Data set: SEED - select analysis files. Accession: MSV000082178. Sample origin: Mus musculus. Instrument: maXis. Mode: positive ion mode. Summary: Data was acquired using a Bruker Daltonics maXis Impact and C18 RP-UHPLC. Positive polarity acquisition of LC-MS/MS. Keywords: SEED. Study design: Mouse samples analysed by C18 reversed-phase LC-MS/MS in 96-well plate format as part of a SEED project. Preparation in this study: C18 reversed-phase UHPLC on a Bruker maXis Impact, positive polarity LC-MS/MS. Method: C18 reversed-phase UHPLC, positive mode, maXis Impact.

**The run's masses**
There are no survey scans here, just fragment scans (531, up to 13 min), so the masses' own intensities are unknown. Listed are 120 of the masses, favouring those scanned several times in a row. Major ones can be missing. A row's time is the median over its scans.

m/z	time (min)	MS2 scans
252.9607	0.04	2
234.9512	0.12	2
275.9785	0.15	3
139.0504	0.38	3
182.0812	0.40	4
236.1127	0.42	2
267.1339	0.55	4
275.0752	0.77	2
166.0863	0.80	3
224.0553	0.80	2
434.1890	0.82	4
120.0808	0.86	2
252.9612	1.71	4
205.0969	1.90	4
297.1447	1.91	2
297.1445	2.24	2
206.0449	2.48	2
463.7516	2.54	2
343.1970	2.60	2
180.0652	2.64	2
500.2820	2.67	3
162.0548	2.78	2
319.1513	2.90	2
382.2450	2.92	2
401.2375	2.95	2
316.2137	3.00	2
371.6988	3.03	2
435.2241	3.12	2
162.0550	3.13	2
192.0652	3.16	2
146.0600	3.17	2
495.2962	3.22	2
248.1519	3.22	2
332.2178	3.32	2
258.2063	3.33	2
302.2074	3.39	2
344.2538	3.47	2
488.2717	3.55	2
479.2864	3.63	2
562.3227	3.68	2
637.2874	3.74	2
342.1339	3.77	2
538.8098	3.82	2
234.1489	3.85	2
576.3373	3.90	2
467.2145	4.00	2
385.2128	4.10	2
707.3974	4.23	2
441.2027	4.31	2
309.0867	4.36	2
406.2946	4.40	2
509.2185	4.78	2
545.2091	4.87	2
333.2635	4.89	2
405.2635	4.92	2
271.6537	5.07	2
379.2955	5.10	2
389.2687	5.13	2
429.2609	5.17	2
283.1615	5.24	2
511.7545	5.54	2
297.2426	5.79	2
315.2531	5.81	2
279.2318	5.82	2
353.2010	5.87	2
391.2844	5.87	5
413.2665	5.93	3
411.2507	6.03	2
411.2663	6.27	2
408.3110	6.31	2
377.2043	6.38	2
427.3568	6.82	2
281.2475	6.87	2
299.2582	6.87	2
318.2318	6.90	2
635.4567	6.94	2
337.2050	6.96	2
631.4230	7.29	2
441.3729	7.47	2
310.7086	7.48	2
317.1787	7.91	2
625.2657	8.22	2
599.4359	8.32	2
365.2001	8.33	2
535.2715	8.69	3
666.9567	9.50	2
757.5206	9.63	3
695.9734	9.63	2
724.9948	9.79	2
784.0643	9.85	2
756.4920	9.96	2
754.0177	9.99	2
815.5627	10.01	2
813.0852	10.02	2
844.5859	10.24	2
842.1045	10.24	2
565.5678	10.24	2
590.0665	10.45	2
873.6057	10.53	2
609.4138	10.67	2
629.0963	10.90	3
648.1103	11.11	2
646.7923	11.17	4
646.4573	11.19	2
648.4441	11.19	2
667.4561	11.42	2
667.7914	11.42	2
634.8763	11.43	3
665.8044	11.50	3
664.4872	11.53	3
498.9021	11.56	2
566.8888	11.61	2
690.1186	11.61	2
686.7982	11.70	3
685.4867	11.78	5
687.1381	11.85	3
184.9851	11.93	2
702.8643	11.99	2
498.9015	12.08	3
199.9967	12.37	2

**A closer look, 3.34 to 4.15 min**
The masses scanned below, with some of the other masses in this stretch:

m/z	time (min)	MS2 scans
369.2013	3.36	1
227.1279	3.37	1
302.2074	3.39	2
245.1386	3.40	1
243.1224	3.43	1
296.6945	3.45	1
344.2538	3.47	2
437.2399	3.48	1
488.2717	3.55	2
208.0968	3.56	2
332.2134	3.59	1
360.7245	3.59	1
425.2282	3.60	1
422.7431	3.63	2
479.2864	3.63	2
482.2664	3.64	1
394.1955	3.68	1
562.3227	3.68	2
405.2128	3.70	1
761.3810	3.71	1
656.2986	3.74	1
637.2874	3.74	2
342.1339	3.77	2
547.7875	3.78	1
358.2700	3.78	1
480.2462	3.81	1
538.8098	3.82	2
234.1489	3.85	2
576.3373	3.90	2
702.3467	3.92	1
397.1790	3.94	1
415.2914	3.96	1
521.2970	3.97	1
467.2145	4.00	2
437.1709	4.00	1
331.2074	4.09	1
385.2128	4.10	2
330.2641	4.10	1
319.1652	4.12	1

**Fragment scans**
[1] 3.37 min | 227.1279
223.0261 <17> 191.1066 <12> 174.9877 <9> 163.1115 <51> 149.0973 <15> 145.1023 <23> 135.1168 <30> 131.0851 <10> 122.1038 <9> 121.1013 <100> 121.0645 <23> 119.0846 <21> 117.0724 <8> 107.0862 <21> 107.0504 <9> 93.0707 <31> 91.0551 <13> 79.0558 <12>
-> Likely formula C12H18O4 ([M+H]+, ion C12H19O4+). Confidence 0.90.
Ranked candidates for C12H18O4 [M+H]+: 16% 12-hydroxyjasmonic acid, O=C(O)CC1CCC(=O)C1CC=CCCO; 10% 5-[4-(5-oxooxolan-2-yl)butyl]oxolan-2-one, O=C1CCC(CCCCC2CCC(=O)O2)O1; 3% 3-(2-oxo-1-oxaspiro[4.5]decan-4-yl)propanoic acid, O=C(O)CCC1CC(=O)OC12CCCCC2; 71% not listed
Annotated peaks: m/z 191.1066 C12H15O2+; m/z 163.1115 C11H15O+; m/z 135.1168 C10H15+; m/z 131.0851 C10H11+; m/z 121.1013 C9H13+; m/z 121.0645 C8H9O+; m/z 119.0846 C9H11+; m/z 107.0862 C8H11+; m/z 93.0707 C7H9+; m/z 91.0551 C7H7+

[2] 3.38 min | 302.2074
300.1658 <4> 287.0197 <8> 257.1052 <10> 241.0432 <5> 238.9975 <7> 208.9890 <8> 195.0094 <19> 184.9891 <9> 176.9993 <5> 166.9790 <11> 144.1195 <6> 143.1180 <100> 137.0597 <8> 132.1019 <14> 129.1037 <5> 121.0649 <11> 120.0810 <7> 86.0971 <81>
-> Likely formula C14H27N3O4 ([M+H]+, ion C14H28N3O4+). A better scan would help confirm this. Confidence 0.92.
Ranked candidates for C14H27N3O4 [M+H]+: 15% Gly-Ile-Ile, CCC(C)C(NC(=O)C(NC(=O)CN)C(C)CC)C(=O)O; 4% Gly-Leu-Ile, CCC(C)C(NC(=O)C(CC(C)C)NC(=O)CN)C(=O)O; 4% Gly-Ile-Leu, CCC(C)C(NC(=O)CN)C(=O)NC(CC(C)C)C(=O)O; 77% not listed
Annotated peaks: m/z 143.1180 C7H15N2O+; m/z 137.0597 C8H9O2+; m/z 132.1019 C6H14NO2+; m/z 121.0649 C8H9O+; m/z 120.0810 C8H10N+; m/z 86.0971 C5H12N+

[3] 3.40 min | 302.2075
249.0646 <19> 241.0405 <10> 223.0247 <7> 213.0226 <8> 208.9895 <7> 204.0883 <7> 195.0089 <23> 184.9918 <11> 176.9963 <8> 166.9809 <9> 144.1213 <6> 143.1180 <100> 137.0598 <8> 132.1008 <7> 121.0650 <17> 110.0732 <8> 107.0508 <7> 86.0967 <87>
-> Best ion formula, uncertain: C14H28N3O4+. Confidence 0.52. Likely class: Carboxylic acids and derivatives.
Ranked candidates for C14H27N3O4 [M+H]+: 9% Gly-Ile-Ile, CCC(C)C(NC(=O)C(NC(=O)CN)C(C)CC)C(=O)O; 6% Gly-Ile-Leu, CCC(C)C(NC(=O)CN)C(=O)NC(CC(C)C)C(=O)O; 6% Gly-Leu-Ile, CCC(C)C(NC(=O)C(CC(C)C)NC(=O)CN)C(=O)O; 5% Ile-Gly-Ile, CCC(C)C(N)C(=O)NCC(=O)NC(C(=O)O)C(C)CC; 5% CC(C)CC(N)C(=O)NCC(=O)NC(CC(C)C)C(=O)O; 69% not listed
Annotated peaks: m/z 143.1180 C7H15N2O+; m/z 137.0598 C8H9O2+; m/z 121.0650 C8H9O+; m/z 86.0967 C5H12N+

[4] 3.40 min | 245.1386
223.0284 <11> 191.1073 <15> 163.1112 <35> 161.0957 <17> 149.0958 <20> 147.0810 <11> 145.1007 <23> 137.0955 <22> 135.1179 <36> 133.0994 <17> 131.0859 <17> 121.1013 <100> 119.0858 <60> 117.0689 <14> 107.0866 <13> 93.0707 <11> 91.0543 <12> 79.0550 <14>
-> Best ion formula, uncertain: C12H21O5+. Confidence 0.65.
Annotated peaks: m/z 191.1073 C12H15O2+; m/z 163.1112 C11H15O+; m/z 161.0957 C11H13O+; m/z 149.0958 C10H13O+; m/z 147.0810 C10H11O+; m/z 145.1007 C11H13+; m/z 137.0955 C9H13O+; m/z 135.1179 C10H15+; m/z 131.0859 C10H11+; m/z 121.1013 C9H13+; m/z 119.0858 C9H11+; m/z 93.0707 C7H9+; m/z 91.0543 C7H7+; m/z 79.0550 C6H7+

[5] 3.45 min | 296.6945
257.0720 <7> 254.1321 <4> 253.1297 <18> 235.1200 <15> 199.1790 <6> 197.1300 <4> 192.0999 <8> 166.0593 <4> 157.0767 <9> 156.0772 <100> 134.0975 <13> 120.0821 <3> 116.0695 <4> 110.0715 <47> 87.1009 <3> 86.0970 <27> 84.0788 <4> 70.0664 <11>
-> Small ions: 86.0970 C5H12N+.

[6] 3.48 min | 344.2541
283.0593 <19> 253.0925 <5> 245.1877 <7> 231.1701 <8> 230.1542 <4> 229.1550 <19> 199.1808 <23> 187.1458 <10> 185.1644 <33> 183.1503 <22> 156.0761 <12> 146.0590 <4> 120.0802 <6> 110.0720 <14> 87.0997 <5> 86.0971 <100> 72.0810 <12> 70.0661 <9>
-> Tentatively Leu-Val-Ile, CCC(C)C(NC(=O)C(NC(=O)C(N)CC(C)C)C(C)C)C(=O)O or a related isomer (C17H33N3O4, [M+H]+). Confidence 0.51.
Annotated peaks: m/z 231.1701 C11H23N2O3+; m/z 230.1542 C15H20NO+; m/z 229.1550 C11H21N2O3+; m/z 199.1808 C11H23N2O+; m/z 185.1644 C10H21N2O+; m/z 183.1503 C10H19N2O+; m/z 156.0761 C6H10N3O2+; m/z 120.0802 C8H10N+; m/z 110.0720 C5H8N3+; m/z 86.0971 C5H12N+; m/z 72.0810 C4H10N+; m/z 70.0661 C4H8N+

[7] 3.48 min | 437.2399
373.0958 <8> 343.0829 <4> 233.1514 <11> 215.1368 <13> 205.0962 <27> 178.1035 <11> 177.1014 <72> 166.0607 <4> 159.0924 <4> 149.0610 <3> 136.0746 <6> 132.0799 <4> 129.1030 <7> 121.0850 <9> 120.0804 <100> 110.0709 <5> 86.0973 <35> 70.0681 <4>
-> Likely formula C21H32N4O6 ([M+H]+, ion C21H33N4O6+). Confidence 0.83. Likely class: Polypeptides. A better scan would help confirm this.
Annotated peaks: m/z 233.1514 C13H19N3O+•; m/z 177.1014 C10H13N2O+; m/z 166.0607 C7H8N3O2+; m/z 159.0924 C10H11N2+; m/z 129.1030 C6H13N2O+; m/z 120.0804 C8H10N+; m/z 110.0709 C5H8N3+; m/z 86.0973 C5H12N+

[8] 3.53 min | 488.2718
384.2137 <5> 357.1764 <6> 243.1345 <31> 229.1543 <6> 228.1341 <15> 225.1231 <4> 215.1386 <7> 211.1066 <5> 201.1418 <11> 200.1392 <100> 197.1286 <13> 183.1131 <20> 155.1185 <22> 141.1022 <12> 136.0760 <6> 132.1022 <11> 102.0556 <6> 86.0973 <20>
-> Likely formula C21H37N5O8 ([M+H]+, ion C21H38N5O8+). Confidence 0.97.
Annotated peaks: m/z 384.2137 C18H30N3O6+; m/z 357.1764 C15H25N4O6+; m/z 243.1345 C11H19N2O4+; m/z 229.1543 C11H21N2O3+; m/z 228.1341 C10H18N3O3+; m/z 225.1231 C11H17N2O3+; m/z 215.1386 C10H19N2O3+; m/z 200.1392 C9H18N3O2+; m/z 197.1286 C10H17N2O2+; m/z 183.1131 C9H15N2O2+; m/z 155.1185 C8H15N2O+; m/z 141.1022 C7H13N2O+; m/z 136.0760 C8H10NO+; m/z 132.1022 C6H14NO2+; m/z 102.0556 C4H8NO2+; m/z 86.0973 C5H12N+

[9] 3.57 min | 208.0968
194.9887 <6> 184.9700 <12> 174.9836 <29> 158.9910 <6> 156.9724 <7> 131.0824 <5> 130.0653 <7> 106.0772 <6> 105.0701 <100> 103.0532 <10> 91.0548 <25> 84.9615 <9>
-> Composition C11H14NO3+; not identified further. Confidence 1.00.
Annotated peaks: m/z 130.0653 C9H8N+; m/z 105.0701 C8H9+; m/z 91.0548 C7H7+

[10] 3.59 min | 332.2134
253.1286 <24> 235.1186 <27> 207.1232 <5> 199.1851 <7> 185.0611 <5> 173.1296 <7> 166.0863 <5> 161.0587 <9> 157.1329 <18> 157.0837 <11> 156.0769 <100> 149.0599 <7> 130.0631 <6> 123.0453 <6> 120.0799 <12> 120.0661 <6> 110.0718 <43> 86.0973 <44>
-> Small ions: 156.0769 C6H10N3O2+, 120.0661 C4H10NO3+.

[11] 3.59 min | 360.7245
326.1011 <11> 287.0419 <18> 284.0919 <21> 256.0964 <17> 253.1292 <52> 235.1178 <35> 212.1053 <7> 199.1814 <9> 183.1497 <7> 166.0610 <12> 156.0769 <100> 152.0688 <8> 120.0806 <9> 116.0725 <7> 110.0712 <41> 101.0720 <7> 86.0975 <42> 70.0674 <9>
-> Small ions: 156.0769 C6H10N3O2+, 120.0806 C8H10N+, 110.0712 C5H8N3+.

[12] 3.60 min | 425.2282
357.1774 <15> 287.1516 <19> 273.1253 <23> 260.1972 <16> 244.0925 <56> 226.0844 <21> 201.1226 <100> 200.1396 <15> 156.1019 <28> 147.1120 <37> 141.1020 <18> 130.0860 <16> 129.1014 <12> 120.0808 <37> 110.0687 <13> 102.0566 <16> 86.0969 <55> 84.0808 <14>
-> Small ions: 156.1019 C8H14NO2+, 141.1020 C7H13N2O+, 130.0860 C6H12NO2+, 120.0808 C8H10N+, 86.0969 C5H12N+, 84.0808 C5H10N+.

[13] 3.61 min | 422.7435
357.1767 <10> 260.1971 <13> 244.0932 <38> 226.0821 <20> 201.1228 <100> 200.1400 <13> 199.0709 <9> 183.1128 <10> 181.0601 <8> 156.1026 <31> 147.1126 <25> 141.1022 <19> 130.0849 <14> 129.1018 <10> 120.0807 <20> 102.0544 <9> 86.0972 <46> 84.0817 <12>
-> Small ions: 147.1126 C6H15N2O2+, 141.1022 C7H13N2O+, 120.0807 C8H10N+.

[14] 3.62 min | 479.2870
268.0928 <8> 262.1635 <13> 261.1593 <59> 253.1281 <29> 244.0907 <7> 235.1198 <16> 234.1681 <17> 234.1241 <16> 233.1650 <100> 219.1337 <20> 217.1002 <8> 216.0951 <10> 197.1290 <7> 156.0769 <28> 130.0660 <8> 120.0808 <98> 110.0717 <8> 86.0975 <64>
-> Best ion formula, uncertain: C24H39N4O6+. Confidence 0.66.
Annotated peaks: m/z 268.0928 C11H14N3O5+; m/z 261.1593 C15H21N2O2+; m/z 235.1198 C11H15N4O2+; m/z 234.1241 C12H16N3O2+; m/z 233.1650 C14H21N2O+; m/z 219.1337 C9H19N2O4+; m/z 197.1290 C10H17N2O2+; m/z 156.0769 C6H10N3O2+; m/z 130.0660 C9H8N+; m/z 120.0808 C8H10N+; m/z 110.0717 C5H8N3+

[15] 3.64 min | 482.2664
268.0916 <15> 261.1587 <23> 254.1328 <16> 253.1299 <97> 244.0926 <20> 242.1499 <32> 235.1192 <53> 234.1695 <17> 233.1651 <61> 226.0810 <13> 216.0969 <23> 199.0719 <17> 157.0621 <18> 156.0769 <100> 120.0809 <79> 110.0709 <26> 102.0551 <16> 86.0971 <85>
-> Small ions: 156.0769 C6H10N3O2+, 120.0809 C8H10N+, 110.0709 C5H8N3+, 102.0551 C4H8NO2+.

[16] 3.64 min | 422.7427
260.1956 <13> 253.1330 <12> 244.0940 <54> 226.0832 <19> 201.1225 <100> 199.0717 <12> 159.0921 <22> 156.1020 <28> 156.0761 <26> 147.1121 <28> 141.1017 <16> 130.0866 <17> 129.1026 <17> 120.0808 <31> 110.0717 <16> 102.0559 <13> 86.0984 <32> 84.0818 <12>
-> Small ions: 159.0921 C10H11N2+, 156.1020 C8H14NO2+, 130.0866 C6H12NO2+, 129.1026 C6H13N2O+, 120.0808 C8H10N+, 110.0717 C5H8N3+.

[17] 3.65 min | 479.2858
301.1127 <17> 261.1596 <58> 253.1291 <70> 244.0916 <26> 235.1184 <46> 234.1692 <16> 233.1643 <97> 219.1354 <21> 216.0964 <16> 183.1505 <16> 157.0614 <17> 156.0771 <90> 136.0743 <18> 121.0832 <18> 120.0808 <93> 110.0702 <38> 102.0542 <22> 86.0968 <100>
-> Best ion formula, uncertain: C24H39N4O6+. Confidence 0.66.
Annotated peaks: m/z 261.1596 C15H21N2O2+; m/z 253.1291 C11H17N4O3+; m/z 233.1643 C14H21N2O+; m/z 157.0614 C6H9N2O3+; m/z 156.0771 C6H10N3O2+; m/z 136.0743 C6H8N4+•; m/z 120.0808 C8H10N+; m/z 102.0542 C4H8NO2+; m/z 86.0968 C5H12N+

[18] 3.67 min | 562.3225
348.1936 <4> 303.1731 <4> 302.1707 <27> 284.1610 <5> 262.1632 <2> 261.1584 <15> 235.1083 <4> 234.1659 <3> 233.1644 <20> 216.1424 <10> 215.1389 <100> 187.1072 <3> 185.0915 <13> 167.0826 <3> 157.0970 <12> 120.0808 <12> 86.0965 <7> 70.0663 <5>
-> Small ions: 157.0970 C7H13N2O2+, 120.0808 C8H10N+, 86.0965 C5H12N+.

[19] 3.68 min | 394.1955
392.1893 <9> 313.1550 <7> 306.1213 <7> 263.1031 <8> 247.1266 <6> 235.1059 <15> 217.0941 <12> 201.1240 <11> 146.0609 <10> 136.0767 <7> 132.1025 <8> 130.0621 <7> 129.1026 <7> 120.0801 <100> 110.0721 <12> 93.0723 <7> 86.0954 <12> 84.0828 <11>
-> Best ion formula, uncertain: C19H28N3O6+. A better scan would help confirm this. Confidence 0.66.
Ranked candidates for C19H27N3O6 [M+H]+: 25% Leu-Asp-Phe, CC(C)CC(N)C(=O)NC(CC(=O)O)C(=O)NC(Cc1ccccc1)C(=O)O; 4% Ile-Asp-Phe, CCC(C)C(N)C(=O)NC(CC(=O)O)C(=O)NC(Cc1ccccc1)C(=O)O; 71% not listed
Annotated peaks: m/z 313.1550 C18H21N2O3+; m/z 263.1031 C13H15N2O4+; m/z 201.1240 C9H17N2O3+; m/z 146.0609 C9H8NO+; m/z 136.0767 C8H10NO+; m/z 132.1025 C6H14NO2+; m/z 130.0621 C4H8N3O2+; m/z 129.1026 C6H13N2O+; m/z 120.0801 C8H10N+; m/z 110.0721 C5H8N3+

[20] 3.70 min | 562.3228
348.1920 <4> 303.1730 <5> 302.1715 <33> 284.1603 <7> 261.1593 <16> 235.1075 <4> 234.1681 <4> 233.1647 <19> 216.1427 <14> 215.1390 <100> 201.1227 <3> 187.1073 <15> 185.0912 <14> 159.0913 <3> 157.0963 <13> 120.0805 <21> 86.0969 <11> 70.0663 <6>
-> Small ions: 120.0805 C8H10N+, 86.0969 C5H12N+.

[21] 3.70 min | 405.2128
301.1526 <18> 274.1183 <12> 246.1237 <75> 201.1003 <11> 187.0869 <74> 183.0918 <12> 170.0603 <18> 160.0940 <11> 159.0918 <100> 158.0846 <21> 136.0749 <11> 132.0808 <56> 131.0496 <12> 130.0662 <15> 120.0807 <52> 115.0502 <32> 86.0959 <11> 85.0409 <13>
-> Tentatively CCC(C)C(NC(=O)C(Cc1c[nH]c2ccccc12)NC(=O)C(N)CO)C(=O)O or a related isomer (C20H28N4O5, [M+H]+). Confidence 0.52. Likely class: Carboxylic acids and derivatives.
Ranked candidates for C20H28N4O5 [M+H]+: 18% CCC(C)C(NC(=O)C(Cc1c[nH]c2ccccc12)NC(=O)C(N)CO)C(=O)O; 10% CC(C)CC(NC(=O)C(Cc1c[nH]c2ccccc12)NC(=O)C(N)CO)C(=O)O; 72% not listed
Annotated peaks: m/z 274.1183 C14H16N3O3+; m/z 246.1237 C13H16N3O2+; m/z 187.0869 C11H11N2O+; m/z 183.0918 C12H11N2+; m/z 170.0603 C11H8NO+; m/z 159.0918 C10H11N2+; m/z 158.0846 C10H10N2+•; m/z 136.0749 C8H10NO+; m/z 132.0808 C9H10N+; m/z 131.0496 C9H7O+; m/z 130.0662 C9H8N+; m/z 120.0807 C8H10N+; m/z 115.0502 C4H7N2O2+; m/z 86.0959 C5H12N+

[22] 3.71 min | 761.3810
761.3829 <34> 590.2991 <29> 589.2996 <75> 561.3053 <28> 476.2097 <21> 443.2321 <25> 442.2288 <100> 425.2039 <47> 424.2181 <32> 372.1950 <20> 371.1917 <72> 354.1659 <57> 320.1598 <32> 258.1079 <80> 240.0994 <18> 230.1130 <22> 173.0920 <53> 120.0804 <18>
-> Likely formula C35H52N8O11 ([M+H]+, ion C35H53N8O11+). Confidence 0.82. Likely class: Polypeptides.
Annotated peaks: m/z 761.3829 C35H53N8O11+ (precursor); m/z 476.2097 C17H30N7O9+; m/z 354.1659 C16H24N3O6+; m/z 320.1598 C16H22N3O4+; m/z 258.1079 C10H16N3O5+; m/z 240.0994 C11H10N7+; m/z 230.1130 C9H16N3O4+; m/z 173.0920 C7H13N2O3+; m/z 120.0804 C8H10N+

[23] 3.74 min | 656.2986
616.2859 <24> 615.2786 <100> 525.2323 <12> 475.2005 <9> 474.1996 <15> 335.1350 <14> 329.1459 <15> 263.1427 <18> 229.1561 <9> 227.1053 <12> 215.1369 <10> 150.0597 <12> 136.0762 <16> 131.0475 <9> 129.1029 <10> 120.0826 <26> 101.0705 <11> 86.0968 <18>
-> Small ions: 136.0762 C8H10NO+, 129.1029 C6H13N2O+, 101.0705 C4H9N2O+, 86.0968 C5H12N+.

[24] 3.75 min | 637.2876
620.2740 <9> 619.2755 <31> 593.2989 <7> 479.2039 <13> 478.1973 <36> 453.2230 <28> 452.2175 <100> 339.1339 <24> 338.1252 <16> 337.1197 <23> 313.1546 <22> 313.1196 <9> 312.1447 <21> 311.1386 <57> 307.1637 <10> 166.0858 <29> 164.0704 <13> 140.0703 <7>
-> Likely formula C33H40N4O9 ([M+H]+, ion C33H41N4O9+). Confidence 0.94.
Ranked candidates for C33H40N4O9 [M+H]+: 6% CC1=C(CCC(=O)O)C(=Cc2[nH]c(CC3NC(=O)C(C(O)CO)=C3C)c(C)c2CCC(=O)O)N=C1C=C1NC(=O)C(C)=C1CCO (in silico); 4% Cc1c(C=O)[nH]c(Cc2[nH]c3c(c2C)C(=O)C(C(=O)O)C3c2[nH]c(CC3NC(=O)C(CO)C3C)c(C)c2CCC(=O)O)c1CCO (in silico); 90% not listed
Annotated peaks: m/z 619.2755 C33H39N4O8+; m/z 593.2989 C32H41N4O7+; m/z 479.2039 C23H31N2O9+; m/z 478.1973 C26H28N3O6+; m/z 452.2175 C25H30N3O5+; m/z 339.1339 C19H19N2O4+; m/z 338.1252 C19H18N2O4+•; m/z 337.1197 C19H17N2O4+; m/z 313.1546 C18H21N2O3+; m/z 311.1386 C18H19N2O3+; m/z 166.0858 C9H12NO2+; m/z 164.0704 C9H10NO2+; m/z 140.0703 C7H10NO2+

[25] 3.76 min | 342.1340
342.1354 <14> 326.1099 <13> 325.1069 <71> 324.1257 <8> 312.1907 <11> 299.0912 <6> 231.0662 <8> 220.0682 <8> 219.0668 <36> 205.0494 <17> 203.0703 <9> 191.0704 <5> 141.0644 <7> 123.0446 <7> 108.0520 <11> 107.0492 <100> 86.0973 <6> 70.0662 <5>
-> Composition C19H20NO5+; not identified further. Confidence 0.93.
Annotated peaks: m/z 342.1354 C19H20NO5+ (precursor); m/z 325.1069 C19H17O5+; m/z 299.0912 C17H15O5+; m/z 231.0662 C13H11O4+; m/z 205.0494 C11H9O4+; m/z 203.0703 C12H11O3+; m/z 191.0704 C11H11O3+; m/z 123.0446 C7H7O2+; m/z 107.0492 C7H7O+; m/z 86.0973 C5H12N+

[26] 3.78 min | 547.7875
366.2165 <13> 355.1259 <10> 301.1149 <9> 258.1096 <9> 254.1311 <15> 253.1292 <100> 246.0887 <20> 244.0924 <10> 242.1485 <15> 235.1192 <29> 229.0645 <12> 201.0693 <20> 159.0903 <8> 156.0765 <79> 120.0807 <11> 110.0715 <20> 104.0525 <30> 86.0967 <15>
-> Small ions: 156.0765 C6H10N3O2+, 120.0807 C8H10N+, 110.0715 C5H8N3+, 86.0967 C5H12N+.

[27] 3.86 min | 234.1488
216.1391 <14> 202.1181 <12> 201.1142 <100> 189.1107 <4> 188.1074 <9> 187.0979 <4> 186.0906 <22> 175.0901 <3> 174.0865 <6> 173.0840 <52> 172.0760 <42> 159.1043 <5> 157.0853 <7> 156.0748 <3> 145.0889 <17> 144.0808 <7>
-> Composition C14H20NO2+; not identified further. Confidence 1.00. Likely class: Indoles and derivatives.
Annotated peaks: m/z 216.1391 C14H18NO+; m/z 201.1142 C13H15NO+•; m/z 188.1074 C12H14NO+; m/z 186.0906 C12H12NO+; m/z 173.0840 C11H11NO+•; m/z 172.0760 C11H10NO+; m/z 145.0889 C10H11N+•; m/z 144.0808 C10H10N+

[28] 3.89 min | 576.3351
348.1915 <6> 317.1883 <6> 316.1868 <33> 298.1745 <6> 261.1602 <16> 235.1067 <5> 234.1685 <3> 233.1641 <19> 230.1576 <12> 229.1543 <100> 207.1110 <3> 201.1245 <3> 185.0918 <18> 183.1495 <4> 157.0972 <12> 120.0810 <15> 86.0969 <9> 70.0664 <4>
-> Small ions: 157.0972 C7H13N2O2+, 120.0810 C8H10N+, 86.0969 C5H12N+.

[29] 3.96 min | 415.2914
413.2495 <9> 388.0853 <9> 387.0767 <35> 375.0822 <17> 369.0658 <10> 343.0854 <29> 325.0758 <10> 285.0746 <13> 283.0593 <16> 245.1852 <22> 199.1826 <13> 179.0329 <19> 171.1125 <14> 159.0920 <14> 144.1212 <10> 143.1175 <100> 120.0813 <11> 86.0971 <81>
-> Likely formula C20H38N4O5 ([M+H]+, ion C20H39N4O5+). A better scan would help confirm this. Confidence 0.81.
Annotated peaks: m/z 245.1852 C12H25N2O3+; m/z 179.0329 C7H5N3O3+•; m/z 171.1125 C8H15N2O2+; m/z 159.0920 C10H11N2+; m/z 143.1175 C7H15N2O+; m/z 120.0813 C8H10N+; m/z 86.0971 C5H12N+

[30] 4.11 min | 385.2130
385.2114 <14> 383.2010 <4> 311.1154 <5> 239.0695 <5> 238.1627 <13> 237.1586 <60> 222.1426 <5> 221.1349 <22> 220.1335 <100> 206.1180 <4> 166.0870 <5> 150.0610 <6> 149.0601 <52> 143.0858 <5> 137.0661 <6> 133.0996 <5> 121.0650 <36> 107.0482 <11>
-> Composition C22H29N2O4+; not identified further. Confidence 0.99.
Annotated peaks: m/z 385.2114 C22H29N2O4+ (precursor); m/z 239.0695 C15H11O3+; m/z 220.1335 C13H18NO2+; m/z 206.1180 C12H16NO2+; m/z 166.0870 C9H12NO2+; m/z 149.0601 C9H9O2+; m/z 143.0858 C11H11+; m/z 121.0650 C8H9O+

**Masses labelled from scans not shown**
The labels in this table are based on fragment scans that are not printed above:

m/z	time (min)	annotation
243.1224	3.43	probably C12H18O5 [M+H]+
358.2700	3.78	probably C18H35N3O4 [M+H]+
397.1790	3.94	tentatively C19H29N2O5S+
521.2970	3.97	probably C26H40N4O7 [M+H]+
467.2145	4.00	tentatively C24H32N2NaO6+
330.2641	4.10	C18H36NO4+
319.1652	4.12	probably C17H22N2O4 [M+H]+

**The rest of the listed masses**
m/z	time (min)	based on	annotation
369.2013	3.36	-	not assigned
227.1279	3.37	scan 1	probably C12H18O4 [M+H]+
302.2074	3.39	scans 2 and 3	probably C14H27N3O4 [M+H]+
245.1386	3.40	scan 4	tentatively C12H21O5+
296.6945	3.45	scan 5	not assigned
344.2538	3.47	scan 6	tentatively Leu-Val-Ile or an isomer, C17H33N3O4 [M+H]+
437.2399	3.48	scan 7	probably C21H32N4O6 [M+H]+
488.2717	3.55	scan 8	probably C21H37N5O8 [M+H]+
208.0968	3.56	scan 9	C11H14NO3+
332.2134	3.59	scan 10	not assigned
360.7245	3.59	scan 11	not assigned
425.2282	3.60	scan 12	not assigned
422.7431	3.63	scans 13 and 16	not assigned
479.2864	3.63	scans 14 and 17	tentatively C24H39N4O6+
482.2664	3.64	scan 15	not assigned
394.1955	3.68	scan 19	tentatively C19H28N3O6+
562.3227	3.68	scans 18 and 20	not assigned
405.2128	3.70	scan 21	tentatively CCC(C)C(NC(=O)C(Cc1c[nH]c2ccccc12)NC(=O)C(N)CO)C(=O)O or an isomer, C20H28N4O5 [M+H]+
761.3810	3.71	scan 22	probably C35H52N8O11 [M+H]+
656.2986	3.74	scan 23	not assigned
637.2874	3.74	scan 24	probably C33H40N4O9 [M+H]+
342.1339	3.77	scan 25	C19H20NO5+
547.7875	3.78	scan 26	not assigned
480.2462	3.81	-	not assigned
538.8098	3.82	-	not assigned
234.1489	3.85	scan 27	C14H20NO2+
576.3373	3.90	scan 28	not assigned
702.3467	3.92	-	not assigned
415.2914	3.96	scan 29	probably C20H38N4O5 [M+H]+
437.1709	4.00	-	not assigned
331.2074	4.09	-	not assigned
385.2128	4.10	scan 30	C22H29N2O4+